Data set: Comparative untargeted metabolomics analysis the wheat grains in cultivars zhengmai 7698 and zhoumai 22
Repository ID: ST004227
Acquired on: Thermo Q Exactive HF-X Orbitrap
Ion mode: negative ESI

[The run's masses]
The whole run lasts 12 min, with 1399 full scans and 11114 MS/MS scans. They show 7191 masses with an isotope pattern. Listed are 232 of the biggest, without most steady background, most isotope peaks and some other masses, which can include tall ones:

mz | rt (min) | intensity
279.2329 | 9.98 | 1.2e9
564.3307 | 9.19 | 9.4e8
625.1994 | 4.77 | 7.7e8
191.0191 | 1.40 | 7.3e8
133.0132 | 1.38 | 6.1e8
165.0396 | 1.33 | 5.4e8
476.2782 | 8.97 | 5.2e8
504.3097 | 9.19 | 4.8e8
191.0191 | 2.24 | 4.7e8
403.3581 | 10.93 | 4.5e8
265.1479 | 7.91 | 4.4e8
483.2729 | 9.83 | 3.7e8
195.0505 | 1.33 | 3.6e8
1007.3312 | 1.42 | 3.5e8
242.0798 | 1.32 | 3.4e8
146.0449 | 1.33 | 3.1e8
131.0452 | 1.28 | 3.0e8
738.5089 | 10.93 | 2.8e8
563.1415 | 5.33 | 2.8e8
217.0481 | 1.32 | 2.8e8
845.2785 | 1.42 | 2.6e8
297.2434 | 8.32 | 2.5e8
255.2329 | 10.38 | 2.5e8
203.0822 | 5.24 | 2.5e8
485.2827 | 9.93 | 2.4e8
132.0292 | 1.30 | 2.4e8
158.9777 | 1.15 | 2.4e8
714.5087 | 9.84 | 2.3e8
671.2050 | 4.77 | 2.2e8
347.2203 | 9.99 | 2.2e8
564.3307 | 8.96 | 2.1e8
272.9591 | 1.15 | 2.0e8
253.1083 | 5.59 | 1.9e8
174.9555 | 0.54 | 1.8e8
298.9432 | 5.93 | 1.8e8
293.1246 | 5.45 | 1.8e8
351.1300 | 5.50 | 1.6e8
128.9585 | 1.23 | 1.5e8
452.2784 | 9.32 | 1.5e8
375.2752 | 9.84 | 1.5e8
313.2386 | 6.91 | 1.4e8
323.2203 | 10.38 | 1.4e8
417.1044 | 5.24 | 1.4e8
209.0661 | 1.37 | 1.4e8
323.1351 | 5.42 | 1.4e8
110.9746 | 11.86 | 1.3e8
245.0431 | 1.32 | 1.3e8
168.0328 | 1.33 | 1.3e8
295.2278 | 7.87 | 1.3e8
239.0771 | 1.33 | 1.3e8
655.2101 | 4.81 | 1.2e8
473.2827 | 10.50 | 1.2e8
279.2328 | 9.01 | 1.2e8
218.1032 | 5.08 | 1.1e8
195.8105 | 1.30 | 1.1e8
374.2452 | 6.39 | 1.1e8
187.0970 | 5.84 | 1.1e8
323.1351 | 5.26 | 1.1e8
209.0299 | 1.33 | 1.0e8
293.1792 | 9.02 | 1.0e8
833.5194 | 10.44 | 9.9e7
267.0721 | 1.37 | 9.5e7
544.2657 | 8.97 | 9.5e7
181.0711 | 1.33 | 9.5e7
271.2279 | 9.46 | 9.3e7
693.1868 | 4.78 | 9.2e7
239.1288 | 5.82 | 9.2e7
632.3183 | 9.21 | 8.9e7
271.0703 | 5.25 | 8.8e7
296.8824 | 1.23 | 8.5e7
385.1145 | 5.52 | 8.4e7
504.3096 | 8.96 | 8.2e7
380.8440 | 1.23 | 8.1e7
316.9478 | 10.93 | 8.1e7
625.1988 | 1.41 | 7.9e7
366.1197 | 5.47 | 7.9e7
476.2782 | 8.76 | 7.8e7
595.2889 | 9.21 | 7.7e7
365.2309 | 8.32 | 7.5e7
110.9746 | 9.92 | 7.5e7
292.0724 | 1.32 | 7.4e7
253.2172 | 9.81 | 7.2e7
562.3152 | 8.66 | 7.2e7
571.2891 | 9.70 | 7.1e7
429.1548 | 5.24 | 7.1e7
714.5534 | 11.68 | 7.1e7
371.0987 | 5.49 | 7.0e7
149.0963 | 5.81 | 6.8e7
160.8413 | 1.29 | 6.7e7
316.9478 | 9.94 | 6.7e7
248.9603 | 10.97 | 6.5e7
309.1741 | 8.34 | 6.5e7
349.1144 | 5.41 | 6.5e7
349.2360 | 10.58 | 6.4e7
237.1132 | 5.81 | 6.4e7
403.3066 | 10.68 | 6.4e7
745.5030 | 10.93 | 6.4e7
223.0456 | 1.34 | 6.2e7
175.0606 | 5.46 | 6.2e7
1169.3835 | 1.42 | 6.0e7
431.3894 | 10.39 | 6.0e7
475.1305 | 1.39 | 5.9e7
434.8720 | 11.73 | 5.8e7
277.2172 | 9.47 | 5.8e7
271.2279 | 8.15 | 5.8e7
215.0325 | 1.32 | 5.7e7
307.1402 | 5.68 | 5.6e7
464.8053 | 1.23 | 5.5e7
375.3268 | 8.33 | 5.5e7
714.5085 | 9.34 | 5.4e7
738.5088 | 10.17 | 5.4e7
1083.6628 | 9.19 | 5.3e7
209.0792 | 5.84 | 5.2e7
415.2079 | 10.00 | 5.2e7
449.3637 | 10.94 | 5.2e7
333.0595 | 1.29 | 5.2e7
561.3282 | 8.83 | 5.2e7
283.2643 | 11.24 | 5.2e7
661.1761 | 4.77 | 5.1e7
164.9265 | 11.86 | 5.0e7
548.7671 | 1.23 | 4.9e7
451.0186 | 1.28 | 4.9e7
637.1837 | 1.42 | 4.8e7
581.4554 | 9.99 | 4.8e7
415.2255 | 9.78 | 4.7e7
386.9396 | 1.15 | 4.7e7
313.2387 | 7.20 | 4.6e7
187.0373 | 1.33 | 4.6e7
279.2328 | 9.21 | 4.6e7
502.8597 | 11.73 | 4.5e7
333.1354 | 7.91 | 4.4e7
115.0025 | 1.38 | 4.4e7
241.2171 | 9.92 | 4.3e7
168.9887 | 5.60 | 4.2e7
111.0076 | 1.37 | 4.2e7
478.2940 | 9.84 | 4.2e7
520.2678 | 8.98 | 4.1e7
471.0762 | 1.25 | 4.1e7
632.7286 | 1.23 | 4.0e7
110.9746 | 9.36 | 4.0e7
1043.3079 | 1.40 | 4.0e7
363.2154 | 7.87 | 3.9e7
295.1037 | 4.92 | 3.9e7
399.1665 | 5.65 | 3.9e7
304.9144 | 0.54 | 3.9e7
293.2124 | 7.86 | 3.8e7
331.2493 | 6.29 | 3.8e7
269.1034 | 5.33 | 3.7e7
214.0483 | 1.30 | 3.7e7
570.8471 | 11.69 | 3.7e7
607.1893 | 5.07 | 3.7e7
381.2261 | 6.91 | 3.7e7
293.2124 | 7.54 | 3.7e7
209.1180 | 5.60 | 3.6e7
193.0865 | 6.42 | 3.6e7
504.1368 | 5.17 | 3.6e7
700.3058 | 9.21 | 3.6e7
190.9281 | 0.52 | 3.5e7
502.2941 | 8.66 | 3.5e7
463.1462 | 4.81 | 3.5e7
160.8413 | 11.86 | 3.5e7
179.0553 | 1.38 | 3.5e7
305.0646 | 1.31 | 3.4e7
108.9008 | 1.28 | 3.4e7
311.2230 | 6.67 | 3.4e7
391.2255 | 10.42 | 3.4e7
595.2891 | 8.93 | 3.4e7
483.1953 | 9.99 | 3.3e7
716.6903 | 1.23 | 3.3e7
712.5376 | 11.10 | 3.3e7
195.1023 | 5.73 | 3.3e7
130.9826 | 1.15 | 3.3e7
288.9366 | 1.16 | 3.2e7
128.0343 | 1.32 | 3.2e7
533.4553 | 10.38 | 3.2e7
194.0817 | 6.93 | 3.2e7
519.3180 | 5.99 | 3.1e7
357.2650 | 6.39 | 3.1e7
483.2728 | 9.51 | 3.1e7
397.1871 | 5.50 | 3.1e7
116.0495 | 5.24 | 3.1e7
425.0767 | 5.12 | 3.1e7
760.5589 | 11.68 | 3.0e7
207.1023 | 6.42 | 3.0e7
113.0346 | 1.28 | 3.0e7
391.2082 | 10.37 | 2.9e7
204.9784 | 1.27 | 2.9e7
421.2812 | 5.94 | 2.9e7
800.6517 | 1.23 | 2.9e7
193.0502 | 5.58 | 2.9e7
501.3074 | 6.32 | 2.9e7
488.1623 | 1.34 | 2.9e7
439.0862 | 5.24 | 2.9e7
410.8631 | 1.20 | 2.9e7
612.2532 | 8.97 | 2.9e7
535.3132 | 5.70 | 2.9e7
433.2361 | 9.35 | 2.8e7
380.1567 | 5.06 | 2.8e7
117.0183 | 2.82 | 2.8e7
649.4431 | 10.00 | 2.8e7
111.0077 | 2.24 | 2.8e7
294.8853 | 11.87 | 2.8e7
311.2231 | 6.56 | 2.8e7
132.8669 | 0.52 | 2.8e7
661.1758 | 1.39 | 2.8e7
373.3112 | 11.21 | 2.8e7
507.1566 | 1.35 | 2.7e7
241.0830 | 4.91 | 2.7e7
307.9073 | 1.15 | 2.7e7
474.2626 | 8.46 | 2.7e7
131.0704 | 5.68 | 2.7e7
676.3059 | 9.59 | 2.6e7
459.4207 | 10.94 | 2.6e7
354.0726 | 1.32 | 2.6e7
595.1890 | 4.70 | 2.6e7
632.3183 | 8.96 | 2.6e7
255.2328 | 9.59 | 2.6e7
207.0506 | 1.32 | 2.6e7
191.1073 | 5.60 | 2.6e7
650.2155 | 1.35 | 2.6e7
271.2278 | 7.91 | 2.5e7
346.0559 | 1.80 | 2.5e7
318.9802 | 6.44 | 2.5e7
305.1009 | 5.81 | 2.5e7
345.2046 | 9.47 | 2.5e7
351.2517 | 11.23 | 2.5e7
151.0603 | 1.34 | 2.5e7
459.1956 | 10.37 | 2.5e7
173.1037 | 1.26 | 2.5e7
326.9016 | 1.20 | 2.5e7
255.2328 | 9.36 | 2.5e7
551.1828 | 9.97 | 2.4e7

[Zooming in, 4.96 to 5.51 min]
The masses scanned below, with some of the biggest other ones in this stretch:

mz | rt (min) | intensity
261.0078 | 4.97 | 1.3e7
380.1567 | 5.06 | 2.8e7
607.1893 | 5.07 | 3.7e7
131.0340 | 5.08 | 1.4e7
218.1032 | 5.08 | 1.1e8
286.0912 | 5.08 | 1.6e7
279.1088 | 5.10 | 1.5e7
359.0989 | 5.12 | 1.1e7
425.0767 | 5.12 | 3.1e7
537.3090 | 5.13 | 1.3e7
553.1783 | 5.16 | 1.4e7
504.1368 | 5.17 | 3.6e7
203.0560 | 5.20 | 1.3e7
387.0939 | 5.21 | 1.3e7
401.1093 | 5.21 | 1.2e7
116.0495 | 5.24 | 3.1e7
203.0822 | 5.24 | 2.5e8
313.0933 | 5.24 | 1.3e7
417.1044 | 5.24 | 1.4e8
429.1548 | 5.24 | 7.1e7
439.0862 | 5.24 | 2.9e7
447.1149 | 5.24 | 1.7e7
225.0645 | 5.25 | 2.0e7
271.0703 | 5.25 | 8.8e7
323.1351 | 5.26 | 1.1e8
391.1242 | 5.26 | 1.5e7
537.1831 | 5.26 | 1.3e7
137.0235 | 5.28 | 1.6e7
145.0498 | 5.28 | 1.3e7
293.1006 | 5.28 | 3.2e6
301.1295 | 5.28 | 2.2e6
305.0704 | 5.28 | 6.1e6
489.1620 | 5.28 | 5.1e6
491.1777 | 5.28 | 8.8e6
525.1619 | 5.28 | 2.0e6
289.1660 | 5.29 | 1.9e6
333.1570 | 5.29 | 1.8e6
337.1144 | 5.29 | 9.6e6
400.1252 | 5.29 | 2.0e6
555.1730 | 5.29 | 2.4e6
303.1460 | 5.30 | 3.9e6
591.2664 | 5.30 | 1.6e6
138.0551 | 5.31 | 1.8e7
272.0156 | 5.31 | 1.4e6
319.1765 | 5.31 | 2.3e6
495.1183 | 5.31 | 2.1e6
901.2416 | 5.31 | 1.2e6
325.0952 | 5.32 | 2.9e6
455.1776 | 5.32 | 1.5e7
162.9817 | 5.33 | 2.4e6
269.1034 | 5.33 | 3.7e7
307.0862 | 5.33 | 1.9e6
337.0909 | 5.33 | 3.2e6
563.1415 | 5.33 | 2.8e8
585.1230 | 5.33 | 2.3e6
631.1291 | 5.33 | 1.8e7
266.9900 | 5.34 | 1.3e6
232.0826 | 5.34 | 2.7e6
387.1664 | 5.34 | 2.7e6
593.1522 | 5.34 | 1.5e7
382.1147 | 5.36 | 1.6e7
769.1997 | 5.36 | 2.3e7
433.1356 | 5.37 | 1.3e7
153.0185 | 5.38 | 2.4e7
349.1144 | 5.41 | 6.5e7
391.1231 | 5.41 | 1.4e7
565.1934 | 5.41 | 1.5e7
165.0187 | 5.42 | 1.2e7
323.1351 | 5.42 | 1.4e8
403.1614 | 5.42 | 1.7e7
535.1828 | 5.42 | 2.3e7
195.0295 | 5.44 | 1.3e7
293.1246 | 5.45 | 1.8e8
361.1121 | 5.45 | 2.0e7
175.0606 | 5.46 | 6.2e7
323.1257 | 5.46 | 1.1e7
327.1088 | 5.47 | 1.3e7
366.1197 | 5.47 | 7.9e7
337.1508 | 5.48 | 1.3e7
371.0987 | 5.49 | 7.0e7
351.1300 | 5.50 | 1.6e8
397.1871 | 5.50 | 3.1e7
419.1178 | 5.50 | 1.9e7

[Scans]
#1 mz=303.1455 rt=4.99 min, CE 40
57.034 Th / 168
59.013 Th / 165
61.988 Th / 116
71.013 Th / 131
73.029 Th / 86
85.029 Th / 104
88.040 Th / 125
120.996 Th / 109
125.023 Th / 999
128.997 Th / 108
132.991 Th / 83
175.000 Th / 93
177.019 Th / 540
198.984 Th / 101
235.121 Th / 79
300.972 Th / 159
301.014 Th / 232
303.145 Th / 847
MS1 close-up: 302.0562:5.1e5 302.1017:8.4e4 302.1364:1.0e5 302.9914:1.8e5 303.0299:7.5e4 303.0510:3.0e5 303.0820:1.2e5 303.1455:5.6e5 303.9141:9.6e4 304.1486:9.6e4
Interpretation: No confident formula. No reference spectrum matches. The spectrum may be mixed.

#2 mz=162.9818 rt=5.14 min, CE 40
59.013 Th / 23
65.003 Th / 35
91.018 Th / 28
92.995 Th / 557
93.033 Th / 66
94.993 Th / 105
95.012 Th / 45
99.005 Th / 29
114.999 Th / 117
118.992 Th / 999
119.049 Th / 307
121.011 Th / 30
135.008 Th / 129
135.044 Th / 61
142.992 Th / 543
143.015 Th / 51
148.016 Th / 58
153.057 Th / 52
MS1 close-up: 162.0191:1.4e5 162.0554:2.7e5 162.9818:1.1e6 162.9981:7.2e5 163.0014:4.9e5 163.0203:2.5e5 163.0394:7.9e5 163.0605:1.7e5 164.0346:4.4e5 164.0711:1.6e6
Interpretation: [M-H]- of C3HF5O2; best candidate, uncertain: PFPrA, O=C(O)C(F)(F)C(F)(F)F. This spectrum alone may not be enough to confirm it. The spectrum may be mixed.
Ranked candidates for C3HF5O2 [M-H]-: PFPrA, O=C(O)C(F)(F)C(F)(F)F 54%; other 46%
Peak formulas, by exact mass: 118.992 C2F5- (CO2 lost); 92.995 C3F3- (F2O2 lost)

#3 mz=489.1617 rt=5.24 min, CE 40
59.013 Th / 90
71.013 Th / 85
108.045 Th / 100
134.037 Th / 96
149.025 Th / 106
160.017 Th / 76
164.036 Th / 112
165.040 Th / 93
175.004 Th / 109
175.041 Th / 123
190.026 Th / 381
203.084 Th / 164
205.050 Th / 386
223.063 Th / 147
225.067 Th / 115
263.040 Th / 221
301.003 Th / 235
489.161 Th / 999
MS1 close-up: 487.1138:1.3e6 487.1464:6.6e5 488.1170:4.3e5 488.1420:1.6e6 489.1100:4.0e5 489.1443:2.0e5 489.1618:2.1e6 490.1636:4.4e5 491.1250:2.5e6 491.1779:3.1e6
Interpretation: No confident formula. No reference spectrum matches.

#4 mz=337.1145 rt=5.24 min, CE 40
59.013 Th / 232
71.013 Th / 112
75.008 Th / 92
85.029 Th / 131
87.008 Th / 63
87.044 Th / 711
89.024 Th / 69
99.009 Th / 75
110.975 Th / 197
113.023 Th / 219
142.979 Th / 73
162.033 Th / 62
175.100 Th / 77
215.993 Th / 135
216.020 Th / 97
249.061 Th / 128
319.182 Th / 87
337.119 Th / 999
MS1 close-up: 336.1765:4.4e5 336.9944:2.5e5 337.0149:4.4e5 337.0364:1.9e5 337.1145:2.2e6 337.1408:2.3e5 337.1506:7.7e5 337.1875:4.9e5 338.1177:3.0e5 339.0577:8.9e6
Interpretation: No confident formula. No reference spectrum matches. The spectrum may be mixed.

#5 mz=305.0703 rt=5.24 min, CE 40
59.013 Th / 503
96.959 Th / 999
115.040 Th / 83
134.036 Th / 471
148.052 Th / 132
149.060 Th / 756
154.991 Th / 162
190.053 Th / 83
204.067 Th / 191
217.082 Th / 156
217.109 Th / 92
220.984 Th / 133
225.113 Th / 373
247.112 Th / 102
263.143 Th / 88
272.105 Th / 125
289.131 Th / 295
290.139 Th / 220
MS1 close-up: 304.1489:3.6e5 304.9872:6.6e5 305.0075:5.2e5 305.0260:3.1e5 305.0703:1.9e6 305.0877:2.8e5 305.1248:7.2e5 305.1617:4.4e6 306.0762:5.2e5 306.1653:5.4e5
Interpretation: Mass differences fit SO3 to 225.113. Candidate ion formulas, none certain: C12H17O7S- 0.14. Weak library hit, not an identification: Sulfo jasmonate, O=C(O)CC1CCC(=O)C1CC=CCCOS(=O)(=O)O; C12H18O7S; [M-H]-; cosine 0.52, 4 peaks. The spectrum may be mixed.

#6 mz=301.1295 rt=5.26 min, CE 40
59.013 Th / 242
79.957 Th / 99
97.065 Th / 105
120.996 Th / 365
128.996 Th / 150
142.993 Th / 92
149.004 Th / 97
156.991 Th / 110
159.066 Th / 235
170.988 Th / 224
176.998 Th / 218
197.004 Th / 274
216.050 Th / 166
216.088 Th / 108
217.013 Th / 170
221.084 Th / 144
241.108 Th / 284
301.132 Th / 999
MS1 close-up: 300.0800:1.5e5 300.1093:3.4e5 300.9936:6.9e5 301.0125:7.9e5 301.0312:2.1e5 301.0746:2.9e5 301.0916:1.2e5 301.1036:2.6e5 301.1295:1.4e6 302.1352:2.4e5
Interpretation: No confident formula. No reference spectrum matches. The spectrum may be mixed.

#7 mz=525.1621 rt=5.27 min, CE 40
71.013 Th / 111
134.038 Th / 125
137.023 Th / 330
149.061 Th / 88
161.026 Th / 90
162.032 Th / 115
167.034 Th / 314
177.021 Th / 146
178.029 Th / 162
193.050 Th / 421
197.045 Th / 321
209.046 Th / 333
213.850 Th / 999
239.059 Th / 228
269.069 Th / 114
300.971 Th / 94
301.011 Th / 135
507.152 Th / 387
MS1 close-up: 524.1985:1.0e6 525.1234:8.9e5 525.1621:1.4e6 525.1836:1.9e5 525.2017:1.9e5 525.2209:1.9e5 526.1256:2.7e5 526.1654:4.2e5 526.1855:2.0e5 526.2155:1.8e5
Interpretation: Composition C24H29O13-; not identified further. A better scan would help confirm this. The spectrum may be mixed.

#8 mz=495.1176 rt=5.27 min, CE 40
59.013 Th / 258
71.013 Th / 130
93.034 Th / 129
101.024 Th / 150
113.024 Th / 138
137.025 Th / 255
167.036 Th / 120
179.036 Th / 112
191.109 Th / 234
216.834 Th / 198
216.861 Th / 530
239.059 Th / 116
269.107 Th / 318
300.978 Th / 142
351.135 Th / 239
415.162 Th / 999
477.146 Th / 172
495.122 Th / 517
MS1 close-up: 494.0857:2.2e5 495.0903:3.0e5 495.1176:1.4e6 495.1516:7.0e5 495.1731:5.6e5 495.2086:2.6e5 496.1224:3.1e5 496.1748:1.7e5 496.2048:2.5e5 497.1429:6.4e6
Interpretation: No confident formula. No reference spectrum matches. The spectrum may be mixed.

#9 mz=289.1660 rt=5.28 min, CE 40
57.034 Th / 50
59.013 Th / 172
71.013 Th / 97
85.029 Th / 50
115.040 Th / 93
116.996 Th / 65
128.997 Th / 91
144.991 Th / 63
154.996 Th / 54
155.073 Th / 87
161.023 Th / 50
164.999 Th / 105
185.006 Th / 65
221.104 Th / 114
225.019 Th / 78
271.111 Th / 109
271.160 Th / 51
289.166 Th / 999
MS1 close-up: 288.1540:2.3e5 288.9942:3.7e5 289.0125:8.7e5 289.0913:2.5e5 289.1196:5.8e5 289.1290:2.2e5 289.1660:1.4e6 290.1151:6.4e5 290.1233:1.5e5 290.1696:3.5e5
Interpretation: No confident formula. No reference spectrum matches. The spectrum may be mixed.

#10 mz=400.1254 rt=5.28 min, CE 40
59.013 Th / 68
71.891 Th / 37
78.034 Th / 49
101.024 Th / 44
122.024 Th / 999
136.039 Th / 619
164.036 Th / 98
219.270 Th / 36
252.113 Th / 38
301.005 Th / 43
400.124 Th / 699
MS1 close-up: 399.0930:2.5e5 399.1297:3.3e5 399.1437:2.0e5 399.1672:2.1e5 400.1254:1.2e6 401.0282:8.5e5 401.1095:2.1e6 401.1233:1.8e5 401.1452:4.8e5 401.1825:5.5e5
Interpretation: Ion formula probably C17H22NO10-.
Peak formulas, by exact mass: 400.124 C17H22NO10- (precursor); 136.039 C7H6NO2-; 122.024 C6H4NO2-; 101.024 C4H5O3-; 78.034 C5H4N-; 59.013 C2H3O2-

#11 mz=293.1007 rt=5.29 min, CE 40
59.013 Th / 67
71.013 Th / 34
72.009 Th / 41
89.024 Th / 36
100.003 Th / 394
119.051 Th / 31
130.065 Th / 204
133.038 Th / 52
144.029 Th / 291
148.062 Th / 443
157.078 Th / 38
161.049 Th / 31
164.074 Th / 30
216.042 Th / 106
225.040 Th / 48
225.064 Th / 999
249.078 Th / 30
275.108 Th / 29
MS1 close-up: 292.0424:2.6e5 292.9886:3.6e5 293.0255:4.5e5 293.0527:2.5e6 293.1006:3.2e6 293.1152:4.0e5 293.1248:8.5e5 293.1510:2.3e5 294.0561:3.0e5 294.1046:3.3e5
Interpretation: Ion formula probably C11H13N6O4-. The spectrum may be mixed.
Peak formulas, by exact mass: 148.062 C6H6N5-; 144.029 C5H6NO4-; 100.003 C3H2NO3-; 72.009 C2H2NO2-; 59.013 C2H3O2-

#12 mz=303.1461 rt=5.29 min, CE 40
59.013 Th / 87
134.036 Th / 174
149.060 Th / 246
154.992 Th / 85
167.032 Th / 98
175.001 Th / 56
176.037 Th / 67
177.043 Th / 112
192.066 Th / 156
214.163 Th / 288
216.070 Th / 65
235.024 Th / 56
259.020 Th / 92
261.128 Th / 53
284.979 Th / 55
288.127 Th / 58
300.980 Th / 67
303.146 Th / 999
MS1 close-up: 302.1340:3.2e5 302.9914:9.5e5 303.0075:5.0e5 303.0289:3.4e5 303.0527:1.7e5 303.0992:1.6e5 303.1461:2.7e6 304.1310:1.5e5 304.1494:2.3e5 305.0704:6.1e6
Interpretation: No confident formula. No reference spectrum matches.

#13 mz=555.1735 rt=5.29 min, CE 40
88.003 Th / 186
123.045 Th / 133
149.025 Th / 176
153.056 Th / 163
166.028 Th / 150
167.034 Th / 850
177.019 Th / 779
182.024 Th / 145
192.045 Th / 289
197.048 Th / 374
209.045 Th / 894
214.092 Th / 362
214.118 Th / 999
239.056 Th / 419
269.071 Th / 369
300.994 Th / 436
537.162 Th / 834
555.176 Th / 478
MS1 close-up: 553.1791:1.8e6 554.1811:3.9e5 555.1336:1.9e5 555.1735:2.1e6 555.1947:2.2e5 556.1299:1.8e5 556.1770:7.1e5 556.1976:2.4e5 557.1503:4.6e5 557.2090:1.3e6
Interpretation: Composition C25H31O14-; not identified further.

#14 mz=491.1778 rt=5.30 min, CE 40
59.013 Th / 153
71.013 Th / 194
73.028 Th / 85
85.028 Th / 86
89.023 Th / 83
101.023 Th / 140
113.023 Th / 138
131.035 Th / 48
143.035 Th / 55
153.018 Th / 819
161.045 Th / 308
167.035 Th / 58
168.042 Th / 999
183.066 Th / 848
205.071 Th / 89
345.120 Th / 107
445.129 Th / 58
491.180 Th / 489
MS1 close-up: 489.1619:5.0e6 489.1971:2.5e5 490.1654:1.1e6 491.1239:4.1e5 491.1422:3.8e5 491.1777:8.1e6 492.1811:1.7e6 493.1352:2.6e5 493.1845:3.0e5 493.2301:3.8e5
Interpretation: [M-H]- of C21H32O13; a weak lead is COc1cc(OC2OC(CO)C(O)C(O)C2OC2OC(C)C(O)C(O)C2O)cc(OC)c1OC or something close to it.
Ranked candidates for C21H32O13 [M-H]-: COc1cc(OC2OC(CO)C(O)C(O)C2OC2OC(C)C(O)C(O)C2O)cc(OC)c1OC 10%; other 90%
Peak formulas, by exact mass: 205.071 C8H13O6-; 183.066 C9H11O4-; 168.042 C8H8O4-•; 161.045 C6H9O5-; 153.018 C7H5O4-; 131.035 C5H7O4-; 113.023 C5H5O3-; 101.023 C4H5O3-; 89.023 C3H5O3-; 85.028 C4H5O2-; 73.028 C3H5O2-; 71.013 C3H3O2-; 59.013 C2H3O2-

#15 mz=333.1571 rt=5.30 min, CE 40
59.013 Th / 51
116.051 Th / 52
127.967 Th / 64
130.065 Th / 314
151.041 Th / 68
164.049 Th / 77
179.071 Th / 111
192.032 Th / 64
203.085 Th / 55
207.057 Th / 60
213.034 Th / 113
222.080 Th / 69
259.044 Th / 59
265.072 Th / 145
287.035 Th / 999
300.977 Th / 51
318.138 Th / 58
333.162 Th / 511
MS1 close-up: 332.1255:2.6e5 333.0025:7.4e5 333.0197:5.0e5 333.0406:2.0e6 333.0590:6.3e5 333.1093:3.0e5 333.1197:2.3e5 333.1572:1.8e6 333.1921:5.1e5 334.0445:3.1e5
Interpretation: No confident formula. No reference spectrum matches. The spectrum may be mixed.

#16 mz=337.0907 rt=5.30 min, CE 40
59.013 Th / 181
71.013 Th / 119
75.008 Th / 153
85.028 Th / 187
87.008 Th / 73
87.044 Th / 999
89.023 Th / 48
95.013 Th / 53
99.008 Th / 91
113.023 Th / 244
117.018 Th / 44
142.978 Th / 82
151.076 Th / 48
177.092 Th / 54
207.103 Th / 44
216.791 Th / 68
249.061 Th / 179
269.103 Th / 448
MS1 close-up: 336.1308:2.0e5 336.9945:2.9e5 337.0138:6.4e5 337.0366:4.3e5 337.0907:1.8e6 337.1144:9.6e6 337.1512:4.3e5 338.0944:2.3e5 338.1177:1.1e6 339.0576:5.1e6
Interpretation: Composition C14H18NaO8-; not identified further. This ion alone may not settle the call.
Peak formulas, by exact mass: 151.076 C9H11O2-; 117.018 C4H5O4-; 113.023 C5H5O3-; 99.008 C4H3O3-; 95.013 C5H3O2-; 89.023 C3H5O3-; 87.044 C4H7O2-; 87.008 C3H3O3-; 85.028 C4H5O2-; 75.008 C2H3O3-; 71.013 C3H3O2-; 59.013 C2H3O2-

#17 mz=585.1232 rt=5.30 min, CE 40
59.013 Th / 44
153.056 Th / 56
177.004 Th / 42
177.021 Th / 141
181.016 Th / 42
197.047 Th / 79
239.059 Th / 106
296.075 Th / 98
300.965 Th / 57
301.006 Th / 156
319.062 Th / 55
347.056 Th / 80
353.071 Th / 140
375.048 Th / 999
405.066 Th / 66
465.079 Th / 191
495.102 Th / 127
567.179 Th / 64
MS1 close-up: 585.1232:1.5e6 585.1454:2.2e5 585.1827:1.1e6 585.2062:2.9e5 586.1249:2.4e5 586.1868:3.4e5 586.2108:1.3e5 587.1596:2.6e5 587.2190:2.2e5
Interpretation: Composition C26H26NaO14-; not identified further. This ion alone may not settle the call. The spectrum may be mixed.

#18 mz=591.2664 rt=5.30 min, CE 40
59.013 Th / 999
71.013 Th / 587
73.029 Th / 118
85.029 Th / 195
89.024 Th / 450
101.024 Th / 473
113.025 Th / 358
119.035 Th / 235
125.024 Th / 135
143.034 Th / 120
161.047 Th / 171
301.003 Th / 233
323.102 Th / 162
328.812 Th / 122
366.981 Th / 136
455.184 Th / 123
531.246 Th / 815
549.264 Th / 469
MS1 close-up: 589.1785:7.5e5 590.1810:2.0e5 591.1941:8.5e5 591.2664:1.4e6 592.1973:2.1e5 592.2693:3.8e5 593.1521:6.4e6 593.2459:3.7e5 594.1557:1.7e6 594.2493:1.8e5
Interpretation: Composition C27H43O14-; not identified further.
Peak formulas, by exact mass: 143.034 C6H7O4-; 125.024 C6H5O3-; 119.035 C4H7O4-; 101.024 C4H5O3-; 89.024 C3H5O3-; 85.029 C4H5O2-; 73.029 C3H5O2-; 71.013 C3H3O2-; 59.013 C2H3O2-

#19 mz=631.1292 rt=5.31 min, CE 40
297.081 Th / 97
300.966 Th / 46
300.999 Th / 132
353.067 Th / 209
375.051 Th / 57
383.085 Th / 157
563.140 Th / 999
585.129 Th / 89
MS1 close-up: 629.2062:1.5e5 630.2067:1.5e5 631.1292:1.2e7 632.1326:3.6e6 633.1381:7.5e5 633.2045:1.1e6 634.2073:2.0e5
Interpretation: Composition C27H28NaO16-; not identified further. This ion alone may not settle the call.

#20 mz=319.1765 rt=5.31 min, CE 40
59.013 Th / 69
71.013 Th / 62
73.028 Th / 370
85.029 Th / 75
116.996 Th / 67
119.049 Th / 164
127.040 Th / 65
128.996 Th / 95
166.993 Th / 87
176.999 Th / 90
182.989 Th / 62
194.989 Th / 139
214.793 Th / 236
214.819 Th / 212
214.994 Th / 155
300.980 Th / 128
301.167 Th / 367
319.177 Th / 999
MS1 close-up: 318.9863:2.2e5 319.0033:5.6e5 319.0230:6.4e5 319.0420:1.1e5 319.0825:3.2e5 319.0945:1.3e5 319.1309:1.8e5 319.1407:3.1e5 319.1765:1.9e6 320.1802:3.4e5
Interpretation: No confident formula. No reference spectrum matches. The spectrum may be mixed.

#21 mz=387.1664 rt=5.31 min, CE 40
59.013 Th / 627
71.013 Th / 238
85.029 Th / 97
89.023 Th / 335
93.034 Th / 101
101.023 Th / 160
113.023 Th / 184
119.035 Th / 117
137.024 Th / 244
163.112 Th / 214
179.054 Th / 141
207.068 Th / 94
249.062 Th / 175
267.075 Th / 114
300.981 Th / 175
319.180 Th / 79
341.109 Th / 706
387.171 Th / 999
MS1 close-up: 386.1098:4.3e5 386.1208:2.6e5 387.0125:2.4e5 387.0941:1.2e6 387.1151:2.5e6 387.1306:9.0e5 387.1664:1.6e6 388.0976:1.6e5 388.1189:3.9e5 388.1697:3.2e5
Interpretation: No confident formula. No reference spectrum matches. The spectrum may be mixed.

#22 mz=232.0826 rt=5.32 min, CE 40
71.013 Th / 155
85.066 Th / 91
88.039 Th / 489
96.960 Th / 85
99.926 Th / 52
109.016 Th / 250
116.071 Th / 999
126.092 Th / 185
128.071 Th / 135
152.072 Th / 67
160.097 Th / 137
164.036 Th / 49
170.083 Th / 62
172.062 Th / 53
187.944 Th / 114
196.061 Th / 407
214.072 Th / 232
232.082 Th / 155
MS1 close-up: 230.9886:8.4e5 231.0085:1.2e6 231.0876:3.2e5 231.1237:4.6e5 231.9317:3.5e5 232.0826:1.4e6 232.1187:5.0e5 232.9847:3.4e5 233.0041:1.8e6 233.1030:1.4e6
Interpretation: [M-H]- of C9H15NO6, probably CC(C)C(NC(=O)C(O)CC(=O)O)C(=O)O. Class: Carboxylic acids and derivatives.
Ranked candidates for C9H15NO6 [M-H]-: CC(C)C(NC(=O)C(O)CC(=O)O)C(=O)O 73%; other 27%
Peak formulas, by exact mass: 232.082 C9H14NO6- (precursor); 214.072 C9H12NO5- (H2O lost); 196.061 C9H10NO4- (2 H2O lost); 160.097 C7H14NO3- (C2O3 lost); 128.071 C6H10NO2-; 126.092 C7H12NO-; 116.071 C5H10NO2-; 109.016 C5H3NO2-•; 88.039 C3H6NO2-; 85.066 C5H9O-; 71.013 C3H3O2-

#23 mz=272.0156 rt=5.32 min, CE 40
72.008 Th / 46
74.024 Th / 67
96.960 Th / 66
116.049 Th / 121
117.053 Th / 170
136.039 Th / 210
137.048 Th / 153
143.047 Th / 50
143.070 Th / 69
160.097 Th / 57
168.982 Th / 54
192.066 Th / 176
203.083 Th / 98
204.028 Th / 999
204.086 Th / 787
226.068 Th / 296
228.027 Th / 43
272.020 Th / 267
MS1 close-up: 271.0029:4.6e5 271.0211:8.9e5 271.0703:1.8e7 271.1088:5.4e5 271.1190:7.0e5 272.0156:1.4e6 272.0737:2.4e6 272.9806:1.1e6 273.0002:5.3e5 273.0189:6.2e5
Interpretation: No confident formula. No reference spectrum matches. The spectrum may be mixed.

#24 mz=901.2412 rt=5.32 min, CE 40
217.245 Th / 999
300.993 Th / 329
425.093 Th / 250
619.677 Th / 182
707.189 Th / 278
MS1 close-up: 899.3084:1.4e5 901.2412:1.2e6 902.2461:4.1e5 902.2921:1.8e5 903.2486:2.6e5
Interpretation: Ion formula probably C42H45O22-. Much of the strong signal is not assigned to this ion.

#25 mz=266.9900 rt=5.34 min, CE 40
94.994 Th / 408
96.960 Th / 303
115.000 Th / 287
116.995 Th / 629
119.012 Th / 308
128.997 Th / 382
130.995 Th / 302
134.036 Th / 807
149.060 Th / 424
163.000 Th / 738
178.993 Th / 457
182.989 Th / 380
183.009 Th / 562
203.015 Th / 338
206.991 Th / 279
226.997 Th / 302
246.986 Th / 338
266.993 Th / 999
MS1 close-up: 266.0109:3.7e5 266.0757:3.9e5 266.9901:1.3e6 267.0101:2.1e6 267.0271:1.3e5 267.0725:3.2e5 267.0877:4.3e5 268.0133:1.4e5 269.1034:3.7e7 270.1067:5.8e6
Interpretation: No confident formula. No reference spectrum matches. The spectrum may be mixed.

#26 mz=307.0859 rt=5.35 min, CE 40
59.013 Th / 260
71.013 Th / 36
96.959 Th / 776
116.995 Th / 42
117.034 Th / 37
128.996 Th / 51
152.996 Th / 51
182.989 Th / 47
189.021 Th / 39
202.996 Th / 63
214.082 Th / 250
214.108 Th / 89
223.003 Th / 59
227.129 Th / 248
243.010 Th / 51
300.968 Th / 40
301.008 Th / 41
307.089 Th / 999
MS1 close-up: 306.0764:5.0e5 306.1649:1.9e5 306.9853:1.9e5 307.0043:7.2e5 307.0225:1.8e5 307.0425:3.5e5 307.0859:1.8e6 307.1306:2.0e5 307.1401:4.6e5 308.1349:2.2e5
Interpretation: Candidate ion formulas, none certain: C12H19O7S- 0.19. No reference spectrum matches. The spectrum may be mixed.

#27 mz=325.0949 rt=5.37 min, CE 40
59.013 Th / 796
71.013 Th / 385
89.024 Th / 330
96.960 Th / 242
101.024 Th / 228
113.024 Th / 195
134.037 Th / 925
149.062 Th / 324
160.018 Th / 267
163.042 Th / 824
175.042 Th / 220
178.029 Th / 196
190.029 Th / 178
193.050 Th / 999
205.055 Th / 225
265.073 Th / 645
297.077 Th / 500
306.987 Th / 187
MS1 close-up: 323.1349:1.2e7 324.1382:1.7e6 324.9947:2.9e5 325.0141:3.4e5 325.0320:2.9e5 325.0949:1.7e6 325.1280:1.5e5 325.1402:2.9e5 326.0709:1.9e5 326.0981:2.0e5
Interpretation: Mass differences fit C2H4O2 to 265.073, C5H8O4 to 193.050, C6H10O5 to 163.042, C6H8O6 to 149.062. No confident formula. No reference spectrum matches.

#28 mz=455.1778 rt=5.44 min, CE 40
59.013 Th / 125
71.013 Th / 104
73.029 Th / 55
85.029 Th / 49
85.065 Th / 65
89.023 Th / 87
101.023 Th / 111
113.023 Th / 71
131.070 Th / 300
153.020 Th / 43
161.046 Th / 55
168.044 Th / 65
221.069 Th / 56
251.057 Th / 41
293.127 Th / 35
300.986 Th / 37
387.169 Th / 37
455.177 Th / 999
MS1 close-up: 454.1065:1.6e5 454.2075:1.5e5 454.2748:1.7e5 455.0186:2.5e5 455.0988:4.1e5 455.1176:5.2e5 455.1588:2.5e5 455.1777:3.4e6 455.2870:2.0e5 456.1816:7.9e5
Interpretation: Mass differences fit C12H20O10 to 131.070. No confident formula. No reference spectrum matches.

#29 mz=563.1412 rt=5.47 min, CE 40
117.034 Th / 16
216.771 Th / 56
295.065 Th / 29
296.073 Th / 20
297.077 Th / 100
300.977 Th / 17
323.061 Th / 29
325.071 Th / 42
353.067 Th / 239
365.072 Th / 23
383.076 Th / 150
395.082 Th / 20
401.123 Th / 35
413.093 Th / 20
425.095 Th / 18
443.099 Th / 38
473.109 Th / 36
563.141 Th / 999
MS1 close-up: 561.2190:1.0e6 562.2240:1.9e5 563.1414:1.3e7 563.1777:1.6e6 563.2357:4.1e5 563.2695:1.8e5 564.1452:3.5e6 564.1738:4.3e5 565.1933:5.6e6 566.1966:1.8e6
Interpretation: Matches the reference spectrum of Schaftoside. Formula C26H28O14, ion [M-H]-, structure O=c1cc(-c2ccc(O)cc2)oc2c(C3OCC(O)C(O)C3O)c(O)c(C3OC(CO)C(O)C(O)C3O)c(O)c12. Could also be Isoschaftoside (O=c1cc(-c2ccc(O)cc2)oc2c(C3OC(CO)C(O)C(O)C3O)c(O)c(C3OCC(O)C(O)C3O)c(O)c12).
Peak formulas, by exact mass: 563.141 C26H27O14- (precursor); 383.076 C20H15O8-; 325.071 C18H13O6-; 295.065 C10H15O10-; 117.034 C8H5O-

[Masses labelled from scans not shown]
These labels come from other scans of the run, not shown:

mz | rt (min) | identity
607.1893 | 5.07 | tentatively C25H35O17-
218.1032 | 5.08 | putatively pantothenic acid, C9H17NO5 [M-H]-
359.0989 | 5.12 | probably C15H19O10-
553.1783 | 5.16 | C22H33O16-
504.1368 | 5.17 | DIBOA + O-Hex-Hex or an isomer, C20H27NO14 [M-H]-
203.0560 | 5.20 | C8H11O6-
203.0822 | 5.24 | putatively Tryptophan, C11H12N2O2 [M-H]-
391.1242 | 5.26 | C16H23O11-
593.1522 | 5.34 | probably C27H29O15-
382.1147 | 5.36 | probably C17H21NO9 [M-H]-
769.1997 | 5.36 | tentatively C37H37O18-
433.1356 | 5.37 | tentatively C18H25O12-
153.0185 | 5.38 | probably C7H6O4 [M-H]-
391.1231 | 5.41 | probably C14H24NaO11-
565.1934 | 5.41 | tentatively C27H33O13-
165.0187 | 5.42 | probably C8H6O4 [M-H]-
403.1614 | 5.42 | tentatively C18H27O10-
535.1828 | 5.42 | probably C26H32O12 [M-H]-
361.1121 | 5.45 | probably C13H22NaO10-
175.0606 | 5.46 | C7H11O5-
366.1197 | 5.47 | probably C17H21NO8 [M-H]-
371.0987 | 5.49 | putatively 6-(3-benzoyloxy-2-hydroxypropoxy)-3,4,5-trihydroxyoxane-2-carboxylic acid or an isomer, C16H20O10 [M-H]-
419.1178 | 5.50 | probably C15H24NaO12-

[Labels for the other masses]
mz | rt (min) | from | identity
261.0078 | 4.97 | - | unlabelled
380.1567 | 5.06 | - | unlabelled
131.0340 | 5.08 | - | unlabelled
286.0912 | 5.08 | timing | probably [M-H+HCOONa]- of the molecule that gives 218.1032 (putatively pantothenic acid)
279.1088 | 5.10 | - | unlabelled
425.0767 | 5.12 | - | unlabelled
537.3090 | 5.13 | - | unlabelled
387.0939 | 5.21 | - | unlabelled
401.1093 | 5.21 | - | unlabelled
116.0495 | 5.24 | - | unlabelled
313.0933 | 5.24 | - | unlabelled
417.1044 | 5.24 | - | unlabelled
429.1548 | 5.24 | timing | probably [2M+Na-2H]- of the molecule that gives 203.0822 (putatively Tryptophan)
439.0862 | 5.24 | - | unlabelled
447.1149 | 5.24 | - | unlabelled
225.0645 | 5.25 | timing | probably [M+Na-2H]- of the molecule that gives 203.0822 (putatively Tryptophan)
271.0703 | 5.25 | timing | probably [M-H+HCOONa]- of the molecule that gives 203.0822 (putatively Tryptophan)
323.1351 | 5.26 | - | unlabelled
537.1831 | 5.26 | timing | probably [M+HCOO]- of the molecule that gives 491.1777 (C21H32O13)
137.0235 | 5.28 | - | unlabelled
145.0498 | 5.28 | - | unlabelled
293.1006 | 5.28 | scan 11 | tentatively C11H13N6O4- (the spectrum may be mixed)
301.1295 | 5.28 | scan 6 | unlabelled
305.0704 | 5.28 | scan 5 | unlabelled
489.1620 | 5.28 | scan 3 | unlabelled
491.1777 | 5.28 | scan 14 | tentatively COc1cc(OC2OC(CO)C(O)C(O)C2OC2OC(C)C(O)C(O)C2O)cc(OC)c1OC or an isomer, C21H32O13 [M-H]-
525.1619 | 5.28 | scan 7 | probably C24H29O13- (the spectrum may be mixed)
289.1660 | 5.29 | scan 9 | unlabelled
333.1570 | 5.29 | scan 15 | unlabelled
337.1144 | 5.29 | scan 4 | unlabelled
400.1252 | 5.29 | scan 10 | tentatively C17H22NO10-
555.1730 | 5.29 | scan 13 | probably C25H31O14-
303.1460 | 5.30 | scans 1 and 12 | unlabelled
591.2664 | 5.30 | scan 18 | C27H43O14-
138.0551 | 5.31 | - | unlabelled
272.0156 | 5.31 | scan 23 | unlabelled
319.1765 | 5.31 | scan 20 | unlabelled
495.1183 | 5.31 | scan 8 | unlabelled
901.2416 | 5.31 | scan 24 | tentatively C42H45O22- (the spectrum may be mixed)
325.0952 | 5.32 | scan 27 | unlabelled
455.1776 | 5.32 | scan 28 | unlabelled
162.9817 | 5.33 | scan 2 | tentatively PFPrA, C3HF5O2 [M-H]- (the spectrum may be mixed)
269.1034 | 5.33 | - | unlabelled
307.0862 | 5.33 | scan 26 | unlabelled
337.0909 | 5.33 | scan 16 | probably C14H18NaO8-
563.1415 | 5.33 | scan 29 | putatively Schaftoside or an isomer, C26H28O14 [M-H]-
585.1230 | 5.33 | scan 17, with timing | probably [M+Na-2H]- of the molecule that gives 563.1415 (putatively Schaftoside or an isomer)
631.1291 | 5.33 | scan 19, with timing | probably [M-H+HCOONa]- of the molecule that gives 563.1415 (putatively Schaftoside or an isomer)
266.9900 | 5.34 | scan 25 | unlabelled
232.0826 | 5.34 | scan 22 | likely CC(C)C(NC(=O)C(O)CC(=O)O)C(=O)O, C9H15NO6 [M-H]-
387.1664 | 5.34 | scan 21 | unlabelled
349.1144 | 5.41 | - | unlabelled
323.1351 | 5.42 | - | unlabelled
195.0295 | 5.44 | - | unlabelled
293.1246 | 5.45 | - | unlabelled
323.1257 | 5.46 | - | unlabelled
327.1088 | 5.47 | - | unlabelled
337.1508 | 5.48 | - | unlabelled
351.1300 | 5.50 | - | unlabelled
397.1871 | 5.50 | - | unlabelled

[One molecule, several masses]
- At 5.08 min, 2 masses probably come from one molecule, putatively pantothenic acid (C9H17NO5): 218.1032 [M-H]- and 286.0912 [M-H+HCOONa]-.
- At 5.24 min, 4 masses probably come from one molecule, putatively Tryptophan (C11H12N2O2): 203.0822 [M-H]-, 225.0645 [M+Na-2H]-, 271.0703 [M-H+HCOONa]- and 429.1548 [2M+Na-2H]-.
- At 5.28 min, 2 masses probably come from one molecule, tentatively COc1cc(OC2OC(CO)C(O)C(O)C2OC2OC(C)C(O)C(O)C2O)cc(OC)c1OC or an isomer (C21H32O13): 491.1777 [M-H]- and 537.1831 [M+HCOO]-.
- At 5.33 min, 3 masses probably come from one molecule, putatively Schaftoside or an isomer (C26H28O14): 563.1415 [M-H]-, 585.1230 [M+Na-2H]- and 631.1291 [M-H+HCOONa]-.